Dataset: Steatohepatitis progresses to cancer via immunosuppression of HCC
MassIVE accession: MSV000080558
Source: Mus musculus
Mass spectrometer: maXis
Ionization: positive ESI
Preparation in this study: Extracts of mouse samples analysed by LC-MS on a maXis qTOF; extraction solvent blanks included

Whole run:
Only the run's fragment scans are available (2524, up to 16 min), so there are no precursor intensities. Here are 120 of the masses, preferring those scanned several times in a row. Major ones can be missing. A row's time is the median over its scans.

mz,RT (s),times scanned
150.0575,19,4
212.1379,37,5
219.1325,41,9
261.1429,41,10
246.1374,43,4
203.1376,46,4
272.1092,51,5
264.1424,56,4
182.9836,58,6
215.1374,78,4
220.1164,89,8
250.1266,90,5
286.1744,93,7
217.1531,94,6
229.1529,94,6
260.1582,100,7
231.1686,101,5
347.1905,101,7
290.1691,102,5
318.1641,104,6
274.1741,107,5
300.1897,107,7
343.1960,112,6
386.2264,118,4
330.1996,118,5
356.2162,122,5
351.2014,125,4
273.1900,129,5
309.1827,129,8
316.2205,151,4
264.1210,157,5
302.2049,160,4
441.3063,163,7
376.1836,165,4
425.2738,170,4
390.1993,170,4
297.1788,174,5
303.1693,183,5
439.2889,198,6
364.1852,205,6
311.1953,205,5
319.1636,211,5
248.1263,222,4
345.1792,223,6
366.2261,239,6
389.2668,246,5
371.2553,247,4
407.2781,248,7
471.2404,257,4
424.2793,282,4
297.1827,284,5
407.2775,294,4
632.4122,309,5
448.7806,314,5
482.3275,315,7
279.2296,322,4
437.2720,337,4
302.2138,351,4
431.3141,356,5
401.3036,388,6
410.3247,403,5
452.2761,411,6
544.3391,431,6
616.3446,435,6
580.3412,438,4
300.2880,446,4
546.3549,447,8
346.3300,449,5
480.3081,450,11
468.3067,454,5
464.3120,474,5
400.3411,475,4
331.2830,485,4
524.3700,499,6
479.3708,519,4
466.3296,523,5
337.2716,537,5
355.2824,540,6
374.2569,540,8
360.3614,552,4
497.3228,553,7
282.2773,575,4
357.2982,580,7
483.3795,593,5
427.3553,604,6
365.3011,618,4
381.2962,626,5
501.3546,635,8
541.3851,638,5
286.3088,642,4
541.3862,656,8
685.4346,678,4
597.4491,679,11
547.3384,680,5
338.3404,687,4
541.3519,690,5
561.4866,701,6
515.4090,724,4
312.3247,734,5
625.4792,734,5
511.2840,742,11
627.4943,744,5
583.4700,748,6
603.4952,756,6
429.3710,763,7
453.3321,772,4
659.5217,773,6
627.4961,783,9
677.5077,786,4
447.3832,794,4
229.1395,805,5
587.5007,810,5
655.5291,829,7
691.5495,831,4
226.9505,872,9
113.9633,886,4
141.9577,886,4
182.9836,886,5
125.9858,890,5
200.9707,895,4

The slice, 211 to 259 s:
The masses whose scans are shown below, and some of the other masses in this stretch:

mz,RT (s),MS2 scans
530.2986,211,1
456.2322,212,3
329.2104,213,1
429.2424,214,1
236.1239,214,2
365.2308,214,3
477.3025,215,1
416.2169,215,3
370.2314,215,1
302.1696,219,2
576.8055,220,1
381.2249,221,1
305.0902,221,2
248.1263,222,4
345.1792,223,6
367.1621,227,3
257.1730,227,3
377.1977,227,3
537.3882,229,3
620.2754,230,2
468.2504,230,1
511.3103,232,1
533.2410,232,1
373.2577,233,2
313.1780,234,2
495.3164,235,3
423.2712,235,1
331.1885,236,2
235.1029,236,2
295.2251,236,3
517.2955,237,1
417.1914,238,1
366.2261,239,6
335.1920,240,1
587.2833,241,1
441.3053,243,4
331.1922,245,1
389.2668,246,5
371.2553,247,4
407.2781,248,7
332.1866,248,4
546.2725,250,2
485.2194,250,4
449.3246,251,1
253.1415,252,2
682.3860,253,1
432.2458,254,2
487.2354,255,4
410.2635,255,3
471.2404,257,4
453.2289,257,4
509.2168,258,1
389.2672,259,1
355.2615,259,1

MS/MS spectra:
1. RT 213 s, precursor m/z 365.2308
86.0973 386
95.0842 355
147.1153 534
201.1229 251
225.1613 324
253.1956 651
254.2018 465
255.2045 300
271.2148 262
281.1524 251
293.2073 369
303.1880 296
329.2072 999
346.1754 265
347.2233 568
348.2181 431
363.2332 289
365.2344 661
No annotation.

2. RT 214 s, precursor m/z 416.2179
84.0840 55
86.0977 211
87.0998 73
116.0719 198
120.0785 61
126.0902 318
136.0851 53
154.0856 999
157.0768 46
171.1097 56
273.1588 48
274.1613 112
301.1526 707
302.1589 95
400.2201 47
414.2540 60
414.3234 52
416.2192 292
C22H30N3O5+; most likely C22H29N3O5 as [M+H]+. No structure assigned. A better scan would help confirm this. Confidence 0.71.
Assigned peaks: m/z 126.0902 C7H12NO+; m/z 136.0851 C7H10N3+; m/z 154.0856 C8H12NO2+; m/z 273.1588 C16H21N2O2+ (C6H9NO3 lost); m/z 301.1526 C17H21N2O3+ (C5H9NO2 lost); m/z 416.2192 C22H30N3O5+ precursor

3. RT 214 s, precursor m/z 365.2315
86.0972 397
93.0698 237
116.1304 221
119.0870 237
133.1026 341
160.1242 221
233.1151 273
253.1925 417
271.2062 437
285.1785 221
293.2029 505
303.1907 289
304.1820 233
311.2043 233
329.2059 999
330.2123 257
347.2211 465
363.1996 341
Precursor loses H2O to 347.2211. Small ions: 93.0698 C7H9+, 86.0972 C5H12N+. Often a marker: 86.0972 (leucine or isoleucine immonium); isomers are possible.

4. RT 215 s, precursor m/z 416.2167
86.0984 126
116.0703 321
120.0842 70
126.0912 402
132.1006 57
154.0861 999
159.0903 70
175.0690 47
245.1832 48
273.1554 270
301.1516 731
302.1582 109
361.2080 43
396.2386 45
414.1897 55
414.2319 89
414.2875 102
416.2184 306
C22H30N3O5+; most likely C22H29N3O5 as [M+H]+. No structure assigned. Confidence 0.91.
Assigned peaks: m/z 116.0703 C5H10NO2+; m/z 126.0912 C7H12NO+; m/z 132.1006 C6H14NO2+; m/z 154.0861 C8H12NO2+; m/z 159.0903 C10H11N2+; m/z 245.1832 C12H25N2O3+ (C10H5NO2 lost); m/z 301.1516 C17H21N2O3+ (C5H9NO2 lost); m/z 361.2080 C20H29N2O4+ (C2HNO lost); m/z 416.2184 C22H30N3O5+ precursor
Structure candidates for C22H29N3O5 [M+H]+, most likely first: CCC(=O)N1CCCC1C(=O)NC(Cc1ccccc1)C(=O)N1CCCC1C(=O)O (in silico) (12%); other (88%)

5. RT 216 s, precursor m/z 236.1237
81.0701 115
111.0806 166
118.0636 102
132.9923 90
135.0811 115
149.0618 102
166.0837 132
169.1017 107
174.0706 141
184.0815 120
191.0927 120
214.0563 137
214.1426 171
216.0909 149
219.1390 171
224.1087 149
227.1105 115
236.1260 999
Tentative composition C11H19NNaO3+. This ion alone may not settle the call.

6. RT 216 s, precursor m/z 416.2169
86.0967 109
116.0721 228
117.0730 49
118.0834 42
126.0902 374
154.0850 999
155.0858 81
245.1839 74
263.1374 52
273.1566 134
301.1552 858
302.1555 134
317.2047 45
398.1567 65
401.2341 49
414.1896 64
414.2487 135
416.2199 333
Tentative composition C22H30N3O5+. Confidence 0.57.
Assigned peaks: m/z 86.0967 C5H12N+; m/z 126.0902 C7H12NO+; m/z 154.0850 C8H12NO2+; m/z 245.1839 C12H25N2O3+ (C10H5NO2 lost); m/z 263.1374 C14H19N2O3+ (C8H11NO2 lost); m/z 273.1566 C16H21N2O2+ (C6H9NO3 lost); m/z 416.2199 C22H30N3O5+ precursor

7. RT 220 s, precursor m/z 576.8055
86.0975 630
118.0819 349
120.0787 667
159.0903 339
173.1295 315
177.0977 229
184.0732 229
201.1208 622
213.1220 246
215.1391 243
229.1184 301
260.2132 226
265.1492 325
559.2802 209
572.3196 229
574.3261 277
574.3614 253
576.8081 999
Small ions: 159.0903 C10H11N2+. Often a marker: 159.0903 (tryptophan immonium); isomers are possible.

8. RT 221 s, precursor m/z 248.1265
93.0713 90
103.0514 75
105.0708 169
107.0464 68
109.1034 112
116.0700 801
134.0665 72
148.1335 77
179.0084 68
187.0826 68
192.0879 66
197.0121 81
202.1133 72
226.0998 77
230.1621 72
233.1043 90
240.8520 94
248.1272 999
C14H18NO3+; most likely C14H17NO3 as [M+H]+. No structure assigned. Confidence 0.91.
Assigned peaks: m/z 116.0700 C5H10NO2+ (C9H8O lost); m/z 233.1043 C13H15NO3+•; m/z 248.1272 C14H18NO3+ precursor

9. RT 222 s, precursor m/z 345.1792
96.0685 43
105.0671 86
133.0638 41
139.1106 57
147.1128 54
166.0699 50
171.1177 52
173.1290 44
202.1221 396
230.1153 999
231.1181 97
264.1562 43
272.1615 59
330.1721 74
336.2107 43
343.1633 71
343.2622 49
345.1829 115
C19H25N2O4+; most likely C19H24N2O4 as [M+H]+. No structure assigned. Confidence 0.92.
Assigned peaks: m/z 133.0638 C9H9O+; m/z 139.1106 C9H15O+; m/z 147.1128 C6H15N2O2+ (C13H10O2 lost); m/z 202.1221 C13H16NO+ (C6H9NO3 lost); m/z 230.1153 C14H16NO2+ (C5H9NO2 lost); m/z 264.1562 C15H22NO3+ (C4H3NO lost); m/z 272.1615 C17H22NO2+ (C2H3NO2 lost); m/z 345.1829 C19H25N2O4+ precursor
Structure candidates for C19H24N2O4 [M+H]+, most likely first: O=C(O)C1CCCN1C(=O)C1CCCN1C(=O)CCc1ccccc1 (in silico) (13%); O=C(O)C1CCCN1C(=O)C1CCCN(C(=O)Cc2ccccc2)C1 (13%); CC(C)C(NC(=O)C=Cc1ccccc1)C(=O)N1CCCC1C(=O)O (6%); other (68%)

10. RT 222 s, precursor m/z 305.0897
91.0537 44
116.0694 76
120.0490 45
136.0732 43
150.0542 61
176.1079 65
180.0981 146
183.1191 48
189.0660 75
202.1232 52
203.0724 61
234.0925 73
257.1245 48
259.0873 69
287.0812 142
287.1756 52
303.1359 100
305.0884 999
Tentative composition C18H13N2O3+. A better scan would help confirm this.

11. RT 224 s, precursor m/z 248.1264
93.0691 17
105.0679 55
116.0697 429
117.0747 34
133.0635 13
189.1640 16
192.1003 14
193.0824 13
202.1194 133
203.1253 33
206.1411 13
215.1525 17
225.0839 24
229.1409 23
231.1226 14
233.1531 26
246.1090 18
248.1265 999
C14H18NO3+; most likely C14H17NO3 as [M+H]+. No structure assigned. Confidence 0.95.
Assigned peaks: m/z 116.0697 C5H10NO2+ (C9H8O lost); m/z 248.1265 C14H18NO3+ precursor
Structure candidates for C14H17NO3 [M+H]+, most likely first: 1-(3-phenylpropanoyl)pyrrolidine-2-carboxylic acid, O=C(O)C1CCCN1C(=O)CCc1ccccc1 (13%); 1-[2-(4-methylphenyl)acetyl]pyrrolidine-2-carboxylic acid, Cc1ccc(CC(=O)N2CCCC2C(=O)O)cc1 (in silico) (8%); other (79%)

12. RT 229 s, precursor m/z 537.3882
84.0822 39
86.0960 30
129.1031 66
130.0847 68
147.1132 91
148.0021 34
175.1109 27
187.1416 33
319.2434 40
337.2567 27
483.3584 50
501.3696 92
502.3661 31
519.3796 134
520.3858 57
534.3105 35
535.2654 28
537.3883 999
C30H53N2O6+; most likely C30H52N2O6 as [M+H]+. No structure assigned. Confidence 0.98.
Assigned peaks: m/z 86.0960 C5H12N+; m/z 130.0847 C6H12NO2+; m/z 147.1132 C6H15N2O2+; m/z 175.1109 C12H15O+; m/z 337.2567 C17H37O6+; m/z 483.3584 C30H47N2O3+ (3 H2O lost); m/z 501.3696 C30H49N2O4+ (2 H2O lost); m/z 519.3796 C30H51N2O5+ (H2O lost); m/z 537.3883 C30H53N2O6+ precursor
Structure candidates for C30H52N2O6 [M+H]+, most likely first: Lys-bMCA, CC(CCC(=O)NC(CCCCN)C(=O)O)C1CCC2C3C(O)C(O)C4CC(O)CCC4(C)C3CCC12C (in silico) (9%); Lys-CA, CC(CCC(=O)NC(CCCCN)C(=O)O)C1CCC2C3C(O)CC4CC(O)CCC4(C)C3CC(O)C12C (4%); other (87%)

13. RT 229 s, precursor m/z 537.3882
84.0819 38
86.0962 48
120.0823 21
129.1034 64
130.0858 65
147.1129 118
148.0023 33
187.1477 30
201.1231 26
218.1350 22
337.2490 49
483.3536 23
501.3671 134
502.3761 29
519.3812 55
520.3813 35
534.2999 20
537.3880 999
C30H53N2O6+; most likely C30H52N2O6 as [M+H]+. No structure assigned. Confidence 0.97.
Assigned peaks: m/z 86.0962 C5H12N+; m/z 130.0858 C6H12NO2+; m/z 147.1129 C6H15N2O2+; m/z 187.1477 C14H19+; m/z 201.1231 C9H17N2O3+; m/z 337.2490 C19H33N2O3+; m/z 483.3536 C30H47N2O3+ (3 H2O lost); m/z 501.3671 C30H49N2O4+ (2 H2O lost); m/z 502.3761 C30H50N2O4+•; m/z 520.3813 C30H52N2O5+•; m/z 537.3880 C30H53N2O6+ precursor

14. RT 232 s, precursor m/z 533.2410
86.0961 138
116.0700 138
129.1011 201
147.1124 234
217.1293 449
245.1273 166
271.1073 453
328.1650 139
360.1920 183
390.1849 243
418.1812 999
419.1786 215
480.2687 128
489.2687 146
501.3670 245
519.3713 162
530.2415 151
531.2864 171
Small ions: 116.0700 C5H10NO2+, 86.0961 C5H12N+.

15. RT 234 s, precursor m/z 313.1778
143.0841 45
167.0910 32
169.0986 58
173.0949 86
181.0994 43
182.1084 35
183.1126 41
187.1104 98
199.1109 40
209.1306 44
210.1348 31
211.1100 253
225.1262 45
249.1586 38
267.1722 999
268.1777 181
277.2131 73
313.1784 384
Ion formula C20H25O3+; adduct and structure open. Confidence 1.00.
Assigned peaks: m/z 143.0841 C11H11+ (C9H14O3 lost); m/z 173.0949 C12H13O+ (C8H12O2 lost); m/z 181.0994 C14H13+ (C6H12O3 lost); m/z 187.1104 C13H15O+ (C7H10O2 lost); m/z 199.1109 C14H15O+ (C6H10O2 lost); m/z 209.1306 C16H17+ (C4H8O3 lost); m/z 211.1100 C15H15O+ (C5H10O2 lost); m/z 225.1262 C16H17O+ (C4H8O2 lost); m/z 267.1722 C19H23O+ (CH2O2 lost); m/z 313.1784 C20H25O3+ precursor

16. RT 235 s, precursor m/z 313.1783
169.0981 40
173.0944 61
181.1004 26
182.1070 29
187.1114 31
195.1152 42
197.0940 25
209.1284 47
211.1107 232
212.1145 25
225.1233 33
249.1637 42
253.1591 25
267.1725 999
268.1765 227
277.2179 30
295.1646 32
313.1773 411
Ion formula C20H25O3+; adduct and structure open. Confidence 1.00.
Assigned peaks: m/z 173.0944 C12H13O+ (C8H12O2 lost); m/z 195.1152 C15H15+ (C5H10O3 lost); m/z 211.1107 C15H15O+ (C5H10O2 lost); m/z 249.1637 C19H21+ (CH2O2 + H2O lost); m/z 267.1725 C19H23O+ (CH2O2 lost); m/z 313.1773 C20H25O3+ precursor

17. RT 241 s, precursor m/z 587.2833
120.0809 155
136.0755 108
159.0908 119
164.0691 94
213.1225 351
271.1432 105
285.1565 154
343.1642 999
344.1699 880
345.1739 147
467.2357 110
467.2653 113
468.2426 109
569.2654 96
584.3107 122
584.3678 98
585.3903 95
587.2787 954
Tentative composition C33H39N4O6+. Confidence 0.57.
Assigned peaks: m/z 120.0809 C8H10N+; m/z 136.0755 C8H10NO+; m/z 159.0908 C10H11N2+; m/z 164.0691 C9H10NO2+; m/z 213.1225 C10H17N2O3+; m/z 271.1432 C16H19N2O2+; m/z 343.1642 C19H23N2O4+; m/z 587.2787 C33H39N4O6+ precursor
Structure candidates for C33H38N4O6 [M+H]+, most likely first: Phycourobilin, C=CC1=C(C)C(CC2=NC(=Cc3[nH]c(CC4NC(=O)C(C)=C4C=C)c(C)c3CCC(=O)O)C(CCC(=O)O)=C2C)NC1=O (19%); other (81%)

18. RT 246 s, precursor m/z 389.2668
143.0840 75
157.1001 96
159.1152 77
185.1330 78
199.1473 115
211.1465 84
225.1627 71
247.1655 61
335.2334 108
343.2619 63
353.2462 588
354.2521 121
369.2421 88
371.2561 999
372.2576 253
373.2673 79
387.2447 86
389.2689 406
Ion formula C24H37O4+; adduct and structure open. Confidence 1.00.
Assigned peaks: m/z 143.0840 C11H11+; m/z 157.1001 C12H13+; m/z 159.1152 C12H15+; m/z 199.1473 C15H19+ (C9H18O4 lost); m/z 211.1465 C16H19+ (C8H18O4 lost); m/z 225.1627 C17H21+ (C7H16O4 lost); m/z 335.2334 C24H31O+ (3 H2O lost); m/z 343.2619 C23H35O2+ (CH2O2 lost); m/z 353.2462 C24H33O2+ (2 H2O lost); m/z 371.2561 C24H35O3+ (H2O lost); m/z 389.2689 C24H37O4+ precursor

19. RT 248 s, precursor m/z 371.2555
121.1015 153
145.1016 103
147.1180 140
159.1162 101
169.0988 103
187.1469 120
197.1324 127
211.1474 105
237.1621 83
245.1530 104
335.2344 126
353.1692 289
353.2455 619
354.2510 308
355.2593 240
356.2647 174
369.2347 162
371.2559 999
Ion formula C24H35O3+; adduct and structure open. Confidence 0.93. Likely class: Steroids and steroid derivatives. May be an in-source fragment.
Assigned peaks: m/z 121.1015 C9H13+; m/z 145.1016 C11H13+; m/z 159.1162 C12H15+; m/z 187.1469 C14H19+ (C10H16O3 lost); m/z 197.1324 C15H17+ (C9H18O3 lost); m/z 211.1474 C16H19+ (C8H16O3 lost); m/z 237.1621 C18H21+ (C6H14O3 lost); m/z 245.1530 C16H21O2+ (C8H14O lost); m/z 335.2344 C24H31O+ (2 H2O lost); m/z 353.2455 C24H33O2+ (H2O lost); m/z 371.2559 C24H35O3+ precursor

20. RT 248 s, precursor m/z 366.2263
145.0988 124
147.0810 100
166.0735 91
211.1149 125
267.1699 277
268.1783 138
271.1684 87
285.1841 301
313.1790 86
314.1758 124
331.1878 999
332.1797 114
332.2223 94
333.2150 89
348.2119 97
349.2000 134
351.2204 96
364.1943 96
Ion formula C20H32NO5+; adduct and structure open. Confidence 0.98.
Assigned peaks: m/z 271.1684 C18H23O2+; m/z 285.1841 C19H25O2+; m/z 313.1790 C20H25O3+ (2 H2O + NH3 lost); m/z 314.1758 C19H24NO3+; m/z 331.1878 C20H27O4+ (H2O + NH3 lost); m/z 349.2000 C20H29O5+ (NH3 lost)

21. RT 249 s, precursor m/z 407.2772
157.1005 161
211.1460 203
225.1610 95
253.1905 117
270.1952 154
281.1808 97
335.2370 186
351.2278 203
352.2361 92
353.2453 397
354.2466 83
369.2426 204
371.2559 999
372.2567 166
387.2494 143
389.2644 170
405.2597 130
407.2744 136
Ion formula C24H39O5+; adduct and structure open. Confidence 1.00.
Assigned peaks: m/z 157.1005 C12H13+; m/z 211.1460 C16H19+; m/z 270.1952 C19H26O+•; m/z 335.2370 C24H31O+; m/z 353.2453 C24H33O2+ (3 H2O lost); m/z 371.2559 C24H35O3+ (2 H2O lost); m/z 389.2644 C24H37O4+ (H2O lost); m/z 407.2744 C24H39O5+ precursor

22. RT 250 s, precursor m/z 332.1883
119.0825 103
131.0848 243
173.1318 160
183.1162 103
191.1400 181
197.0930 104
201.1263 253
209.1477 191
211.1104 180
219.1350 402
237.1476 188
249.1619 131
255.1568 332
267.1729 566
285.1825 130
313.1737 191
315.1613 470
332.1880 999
Tentative composition C16H30NO4S+. A better scan would help confirm this.

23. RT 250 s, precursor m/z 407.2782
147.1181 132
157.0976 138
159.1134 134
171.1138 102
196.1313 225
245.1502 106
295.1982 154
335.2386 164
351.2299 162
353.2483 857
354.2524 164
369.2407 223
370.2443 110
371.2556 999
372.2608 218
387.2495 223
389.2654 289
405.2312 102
Ion formula C24H39O5+; adduct and structure open. A better scan would help confirm this.

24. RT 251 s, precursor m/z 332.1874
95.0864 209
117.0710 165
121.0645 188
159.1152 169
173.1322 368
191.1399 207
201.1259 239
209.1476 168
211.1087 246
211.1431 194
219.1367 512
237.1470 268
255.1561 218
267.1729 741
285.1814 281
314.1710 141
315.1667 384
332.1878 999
Tentative composition C16H30NO4S+. A better scan would help confirm this.

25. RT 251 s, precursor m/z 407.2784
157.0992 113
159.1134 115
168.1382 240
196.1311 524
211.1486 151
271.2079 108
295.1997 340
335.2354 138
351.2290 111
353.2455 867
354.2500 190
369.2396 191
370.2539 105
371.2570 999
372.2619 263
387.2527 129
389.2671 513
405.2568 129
Tentatively 3-Dehydrocholic acid, CC(CCC(=O)O)C1CCC2C3C(O)CC4CC(=O)CCC4(C)C3CC(O)C12C or a related isomer (C24H38O5, [M+H]+). Confidence 0.52.
Assigned peaks: m/z 211.1486 C16H19+; m/z 335.2354 C24H31O+; m/z 353.2455 C24H33O2+ (3 H2O lost); m/z 371.2570 C24H35O3+ (2 H2O lost); m/z 389.2671 C24H37O4+ (H2O lost)
Structure candidates for C24H38O5 [M+H]+, most likely first: 3-Dehydrocholic acid, CC(CCC(=O)O)C1CCC2C3C(O)CC4CC(=O)CCC4(C)C3CC(O)C12C (24%); other (76%)

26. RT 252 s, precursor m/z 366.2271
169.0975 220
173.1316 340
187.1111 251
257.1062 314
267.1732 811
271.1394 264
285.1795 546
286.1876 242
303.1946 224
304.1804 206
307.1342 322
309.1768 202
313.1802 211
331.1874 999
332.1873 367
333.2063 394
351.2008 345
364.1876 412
Ion formula C20H32NO5+; adduct and structure open.

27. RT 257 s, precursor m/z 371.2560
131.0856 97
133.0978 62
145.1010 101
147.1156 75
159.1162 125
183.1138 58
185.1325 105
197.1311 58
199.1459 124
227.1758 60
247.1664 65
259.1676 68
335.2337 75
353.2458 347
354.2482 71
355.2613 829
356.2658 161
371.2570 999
Elutes with scan 25, and the two masses fit one molecule, C24H38O5, as [M+H]+ there and [M+H-2H2O]+ here. That would make the ion C24H35O3+.
Assigned peaks: m/z 131.0856 C10H11+; m/z 145.1010 C11H13+; m/z 147.1156 C11H15+; m/z 159.1162 C12H15+; m/z 185.1325 C14H17+ (C10H18O3 lost); m/z 197.1311 C15H17+ (C9H18O3 lost); m/z 199.1459 C15H19+ (C9H16O3 lost); m/z 247.1664 C16H23O2+ (C8H12O lost); m/z 259.1676 C17H23O2+ (C7H12O lost); m/z 335.2337 C24H31O+ (2 H2O lost); m/z 353.2458 C24H33O2+ (H2O lost); m/z 371.2570 C24H35O3+ precursor

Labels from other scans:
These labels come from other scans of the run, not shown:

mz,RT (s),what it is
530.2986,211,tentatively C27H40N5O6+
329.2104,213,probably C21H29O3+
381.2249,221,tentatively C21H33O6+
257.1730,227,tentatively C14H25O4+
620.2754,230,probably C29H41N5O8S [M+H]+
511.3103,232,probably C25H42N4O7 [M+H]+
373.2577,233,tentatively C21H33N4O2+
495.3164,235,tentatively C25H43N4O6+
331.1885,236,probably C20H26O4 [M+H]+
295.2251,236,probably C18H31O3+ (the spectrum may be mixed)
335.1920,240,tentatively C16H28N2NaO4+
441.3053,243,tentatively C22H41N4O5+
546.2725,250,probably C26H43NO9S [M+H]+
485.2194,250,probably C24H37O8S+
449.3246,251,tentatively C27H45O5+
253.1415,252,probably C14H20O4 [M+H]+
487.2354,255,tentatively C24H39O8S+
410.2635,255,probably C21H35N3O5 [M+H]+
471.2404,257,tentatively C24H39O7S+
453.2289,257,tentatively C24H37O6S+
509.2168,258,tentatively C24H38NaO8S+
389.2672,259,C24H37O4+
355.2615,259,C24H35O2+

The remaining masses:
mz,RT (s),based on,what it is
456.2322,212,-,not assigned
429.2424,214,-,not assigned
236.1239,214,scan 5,tentatively C11H19NNaO3+
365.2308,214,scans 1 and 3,not assigned
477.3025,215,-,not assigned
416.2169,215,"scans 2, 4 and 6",probably C22H29N3O5 [M+H]+
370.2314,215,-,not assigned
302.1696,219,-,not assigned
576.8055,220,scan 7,not assigned
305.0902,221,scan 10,tentatively C18H13N2O3+
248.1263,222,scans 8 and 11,probably C14H17NO3 [M+H]+
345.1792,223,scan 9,probably C19H24N2O4 [M+H]+
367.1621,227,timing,probably [M+Na]+ of the molecule that gives 345.1792 (C19H24N2O4)
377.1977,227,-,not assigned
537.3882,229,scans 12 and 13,probably C30H52N2O6 [M+H]+
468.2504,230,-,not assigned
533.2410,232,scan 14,not assigned
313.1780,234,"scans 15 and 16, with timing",probably [M+H-H2O]+ of the molecule that gives 331.1885 (C20H26O4)
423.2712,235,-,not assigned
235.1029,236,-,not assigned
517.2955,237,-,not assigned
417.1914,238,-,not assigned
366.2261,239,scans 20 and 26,C20H32NO5+
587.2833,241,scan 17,tentatively C33H39N4O6+
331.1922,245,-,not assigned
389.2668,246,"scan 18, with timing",probably [M+H-H2O]+ of the molecule that gives 407.2781 (tentatively 3-Dehydrocholic acid or an isomer)
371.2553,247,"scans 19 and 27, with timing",probably [M+H-2H2O]+ of the molecule that gives 407.2781 (tentatively 3-Dehydrocholic acid or an isomer)
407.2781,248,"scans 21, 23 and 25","tentatively 3-Dehydrocholic acid or an isomer, C24H38O5 [M+H]+"
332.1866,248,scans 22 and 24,tentatively C16H30NO4S+
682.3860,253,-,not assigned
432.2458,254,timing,probably [M+Na]+ of the molecule that gives 410.2635 (C21H35N3O5)

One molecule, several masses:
- At 223 s, 2 masses probably come from one molecule, C19H24N2O4: 345.1792 [M+H]+ and 367.1621 [M+Na]+.
- At 236 s, 2 masses probably come from one molecule, C20H26O4: 331.1885 [M+H]+ and 313.1780 [M+H-H2O]+.
- At 248 s, 3 masses probably come from one molecule, tentatively 3-Dehydrocholic acid or an isomer (C24H38O5): 407.2781 [M+H]+, 389.2668 [M+H-H2O]+ and 371.2553 [M+H-2H2O]+.
- At 255 s, 2 masses probably come from one molecule, C21H35N3O5: 410.2635 [M+H]+ and 432.2458 [M+Na]+.